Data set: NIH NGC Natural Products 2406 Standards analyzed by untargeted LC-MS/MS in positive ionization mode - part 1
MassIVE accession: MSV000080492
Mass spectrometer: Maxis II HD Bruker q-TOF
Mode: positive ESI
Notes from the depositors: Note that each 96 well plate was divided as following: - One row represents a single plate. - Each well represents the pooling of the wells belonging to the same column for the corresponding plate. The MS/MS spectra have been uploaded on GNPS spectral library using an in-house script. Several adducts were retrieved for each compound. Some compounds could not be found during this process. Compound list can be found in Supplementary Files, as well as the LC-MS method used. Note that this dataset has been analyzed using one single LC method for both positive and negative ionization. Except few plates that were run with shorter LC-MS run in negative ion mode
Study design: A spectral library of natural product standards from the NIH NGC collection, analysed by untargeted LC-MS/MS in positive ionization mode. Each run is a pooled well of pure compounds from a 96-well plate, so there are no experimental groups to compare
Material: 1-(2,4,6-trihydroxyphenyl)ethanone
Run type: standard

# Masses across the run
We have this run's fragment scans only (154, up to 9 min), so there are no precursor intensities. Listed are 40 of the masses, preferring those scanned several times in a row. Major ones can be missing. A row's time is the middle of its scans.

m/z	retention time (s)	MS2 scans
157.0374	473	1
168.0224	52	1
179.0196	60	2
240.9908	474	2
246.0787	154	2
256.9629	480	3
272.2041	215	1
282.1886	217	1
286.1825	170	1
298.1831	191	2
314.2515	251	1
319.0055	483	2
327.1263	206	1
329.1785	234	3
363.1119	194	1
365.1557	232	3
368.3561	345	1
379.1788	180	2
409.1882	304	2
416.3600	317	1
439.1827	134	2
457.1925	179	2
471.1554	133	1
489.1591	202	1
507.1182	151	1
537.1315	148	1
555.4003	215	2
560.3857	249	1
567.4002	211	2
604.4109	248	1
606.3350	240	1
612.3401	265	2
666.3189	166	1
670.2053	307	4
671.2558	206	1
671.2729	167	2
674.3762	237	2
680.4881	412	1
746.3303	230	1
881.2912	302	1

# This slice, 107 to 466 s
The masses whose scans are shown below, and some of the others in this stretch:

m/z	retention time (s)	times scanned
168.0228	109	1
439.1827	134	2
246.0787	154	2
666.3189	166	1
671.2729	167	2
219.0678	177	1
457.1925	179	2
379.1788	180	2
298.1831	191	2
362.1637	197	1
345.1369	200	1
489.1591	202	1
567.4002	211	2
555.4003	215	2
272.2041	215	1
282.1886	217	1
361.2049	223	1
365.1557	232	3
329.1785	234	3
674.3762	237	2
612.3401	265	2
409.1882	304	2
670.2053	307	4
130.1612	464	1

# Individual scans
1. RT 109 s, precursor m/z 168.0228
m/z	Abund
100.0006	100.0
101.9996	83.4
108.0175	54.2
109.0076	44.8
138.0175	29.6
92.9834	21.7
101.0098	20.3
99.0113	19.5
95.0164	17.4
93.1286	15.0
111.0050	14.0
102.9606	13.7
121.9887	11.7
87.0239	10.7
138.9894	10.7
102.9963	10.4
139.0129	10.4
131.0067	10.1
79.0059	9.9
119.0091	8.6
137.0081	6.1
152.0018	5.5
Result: Likely magnesium adduct ion: MgC5H8N2OS+. Confidence 0.67.

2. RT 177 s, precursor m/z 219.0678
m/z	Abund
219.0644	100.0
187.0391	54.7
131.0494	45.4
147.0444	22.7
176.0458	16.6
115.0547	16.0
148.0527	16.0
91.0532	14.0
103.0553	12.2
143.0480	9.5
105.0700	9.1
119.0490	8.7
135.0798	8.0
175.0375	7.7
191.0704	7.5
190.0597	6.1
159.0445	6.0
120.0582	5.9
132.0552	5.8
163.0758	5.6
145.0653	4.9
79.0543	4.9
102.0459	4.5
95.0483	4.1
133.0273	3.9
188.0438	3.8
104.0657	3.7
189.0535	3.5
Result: Ion C12H11O4+, likely [M+H]+ of C12H10O4; structure open. Confidence 0.89.
Fragment ions:
- 219.0644: C12H11O4+ precursor
- 191.0704: C11H11O3+ loss of CO
- 189.0535: C11H9O3+ loss of CH2O
- 187.0391: C11H7O3+ loss of CH4O
- 175.0375: C10H7O3+ loss of C2H4O
- 163.0758: C10H11O2+ loss of C2O2
- 159.0445: C10H7O2+ loss of C2H4O2
- 147.0444: C9H7O2+ loss of C3H4O2
- 145.0653: C10H9O+ loss of C2H2O3
- 143.0480: C10H7O+ loss of C2H4O3
- 135.0798: C9H11O+ loss of C3O3
- 133.0273: C8H5O2+ loss of C4H6O2
- 131.0494: C9H7O+ loss of C3H4O3
- 119.0490: C8H7O+
- 115.0547: C9H7+
- 105.0700: C8H9+
- 103.0553: C8H7+
- 95.0483: C6H7O+
- 91.0532: C7H7+
- 79.0543: C6H7+
Candidates for C12H10O4 [M+H]+, with the chance of each:
- 0.07 9-methoxy-4,9-dihydrofuro[3,2-g]chromen-7-one, COC1c2occc2Cc2ccc(=O)oc21
- 0.04 4-methoxy-9,9a-dihydrofuro[3,2-g]chromen-7-one, COC1=C2C=COC2Cc2oc(=O)ccc21
- 0.89 not listed

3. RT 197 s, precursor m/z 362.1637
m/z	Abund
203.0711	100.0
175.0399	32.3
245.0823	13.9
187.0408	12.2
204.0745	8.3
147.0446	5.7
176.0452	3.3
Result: [M+NH4]+ of C19H20O6; probably Lasepitin, CC=C(C)C(=O)OC1c2c(ccc3ccc(=O)oc23)OC(C)(C)C1O or a near isomer. Confidence 0.71. Class: Coumarins and derivatives.
Fragment ions:
- 245.0823: C14H13O4+
- 203.0711: C12H11O3+
- 187.0408: C11H7O3+
- 175.0399: C10H7O3+
- 147.0446: C9H7O2+
Candidates for C19H20O6 [M+NH4]+, with the chance of each:
- 0.39 Lasepitin, CC=C(C)C(=O)OC1c2c(ccc3ccc(=O)oc23)OC(C)(C)C1O
- 0.11 CC(C)=CC(=O)OC1c2c(ccc3ccc(=O)oc23)OC(C)(C)C1O
- 0.09 Isolaserpitin, CC=C(C)C(=O)OC1C(O)c2c(ccc3ccc(=O)oc23)OC1(C)C
- 0.41 not listed

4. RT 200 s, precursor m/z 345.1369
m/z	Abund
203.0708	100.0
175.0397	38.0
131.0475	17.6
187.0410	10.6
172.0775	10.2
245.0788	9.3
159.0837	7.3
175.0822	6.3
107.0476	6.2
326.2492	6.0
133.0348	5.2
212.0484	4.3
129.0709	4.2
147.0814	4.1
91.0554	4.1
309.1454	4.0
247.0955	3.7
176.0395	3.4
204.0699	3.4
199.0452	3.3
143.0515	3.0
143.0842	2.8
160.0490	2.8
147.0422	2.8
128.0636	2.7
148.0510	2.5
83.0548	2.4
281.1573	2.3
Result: Appears at about the same time as scan 3, and together they fit one molecule, C19H20O6, as [M+NH4]+ there and [M+H]+ here. [M+H]+ of C19H20O6; probably Lasepitin, CC=C(C)C(=O)OC1c2c(ccc3ccc(=O)oc23)OC(C)(C)C1O or a near isomer. Confidence 0.76. Class: Coumarins and derivatives.
Fragment ions:
- 245.0788: C14H13O4+
- 203.0708: C12H11O3+
- 187.0410: C11H7O3+
- 175.0397: C10H7O3+
- 147.0814: C10H11O+
- 131.0475: C9H7O+
- 129.0709: C10H9+
- 107.0476: C7H7O+
- 91.0554: C7H7+
Candidates for C19H20O6 [M+H]+, with the chance of each:
- 0.47 Lasepitin, CC=C(C)C(=O)OC1c2c(ccc3ccc(=O)oc23)OC(C)(C)C1O
- 0.12 Isolaserpitin, CC=C(C)C(=O)OC1C(O)c2c(ccc3ccc(=O)oc23)OC1(C)C
- 0.06 CC(C)=CC(=O)OC1c2c(ccc3ccc(=O)oc23)OC(C)(C)C1O
- 0.35 not listed

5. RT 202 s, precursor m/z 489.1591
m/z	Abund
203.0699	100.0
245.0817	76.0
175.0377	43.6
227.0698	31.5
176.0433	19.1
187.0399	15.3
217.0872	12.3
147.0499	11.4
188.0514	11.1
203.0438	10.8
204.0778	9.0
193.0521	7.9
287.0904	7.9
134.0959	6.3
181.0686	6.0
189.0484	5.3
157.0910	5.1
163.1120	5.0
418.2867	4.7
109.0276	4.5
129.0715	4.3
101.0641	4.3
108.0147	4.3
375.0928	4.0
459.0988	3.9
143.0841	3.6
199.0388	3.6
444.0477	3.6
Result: Tentative composition C28H25O8+. Another ion of the same compound would help confirm this. Confidence 0.55.
Fragment ions:
- 287.0904: C16H15O5+
- 245.0817: C14H13O4+
- 227.0698: C14H11O3+
- 217.0872: C13H13O3+
- 203.0699: C12H11O3+
- 187.0399: C11H7O3+
- 181.0686: C6H13O6+
- 175.0377: C10H7O3+
- 163.1120: C11H15O+
- 129.0715: C10H9+
- 109.0276: C6H5O2+

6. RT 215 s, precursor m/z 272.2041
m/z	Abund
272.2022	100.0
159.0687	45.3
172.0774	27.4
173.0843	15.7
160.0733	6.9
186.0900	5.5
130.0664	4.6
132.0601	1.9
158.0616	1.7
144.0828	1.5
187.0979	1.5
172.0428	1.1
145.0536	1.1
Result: [M+H]+ of C18H25NO, probably 2-Nonylquinolin-4(1h)-One, CCCCCCCCCc1cc(=O)c2ccccc2[nH]1. Confidence 0.73. Class: Quinolines and derivatives.
Fragment ions:
- 272.2022: C18H26NO+ precursor
- 186.0900: C12H12NO+ (*CCCc1cc(=O)c2ccccc2[nH]1)
- 172.0774: C11H10NO+ (*CCc1cc(=O)c2ccccc2[nH]1)
- 130.0664: C9H8N+
Candidates for C18H25NO [M+H]+, with the chance of each:
- 0.73 2-Nonylquinolin-4(1h)-One, CCCCCCCCCc1cc(=O)c2ccccc2[nH]1
- 0.27 not listed

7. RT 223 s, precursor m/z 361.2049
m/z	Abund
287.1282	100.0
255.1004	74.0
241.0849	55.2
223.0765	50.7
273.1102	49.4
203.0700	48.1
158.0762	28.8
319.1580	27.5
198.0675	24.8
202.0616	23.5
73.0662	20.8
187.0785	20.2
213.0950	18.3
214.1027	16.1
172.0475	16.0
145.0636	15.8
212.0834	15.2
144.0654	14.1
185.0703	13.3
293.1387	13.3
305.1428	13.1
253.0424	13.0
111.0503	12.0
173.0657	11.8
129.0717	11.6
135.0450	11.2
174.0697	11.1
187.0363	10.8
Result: Tentative composition C21H29O5+.

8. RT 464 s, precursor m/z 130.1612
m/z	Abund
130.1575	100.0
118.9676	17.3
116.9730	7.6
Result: Tentative composition C8H20N+.

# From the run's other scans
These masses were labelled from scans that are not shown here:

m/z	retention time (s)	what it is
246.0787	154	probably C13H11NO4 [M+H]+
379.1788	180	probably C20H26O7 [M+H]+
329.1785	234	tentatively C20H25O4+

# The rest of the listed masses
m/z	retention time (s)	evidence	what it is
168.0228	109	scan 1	probably a magnesium adduct ion
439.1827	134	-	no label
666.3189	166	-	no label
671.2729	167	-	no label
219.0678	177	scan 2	probably C12H10O4 [M+H]+
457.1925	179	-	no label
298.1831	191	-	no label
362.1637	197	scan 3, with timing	probably [M+NH4]+ of the molecule that gives 345.1369 (likely Lasepitin or an isomer)
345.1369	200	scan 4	likely Lasepitin or an isomer, C19H20O6 [M+H]+
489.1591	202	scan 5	tentatively C28H25O8+
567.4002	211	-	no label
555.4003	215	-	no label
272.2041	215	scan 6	likely 2-Nonylquinolin-4(1h)-One, C18H25NO [M+H]+
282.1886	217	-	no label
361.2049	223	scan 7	tentatively C21H29O5+
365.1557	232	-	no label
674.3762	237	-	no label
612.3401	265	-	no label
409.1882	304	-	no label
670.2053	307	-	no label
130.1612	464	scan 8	tentatively C8H20N+

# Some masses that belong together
- At 200 s, 2 masses probably come from one molecule, likely Lasepitin or an isomer (C19H20O6): 345.1369 [M+H]+ and 362.1637 [M+NH4]+.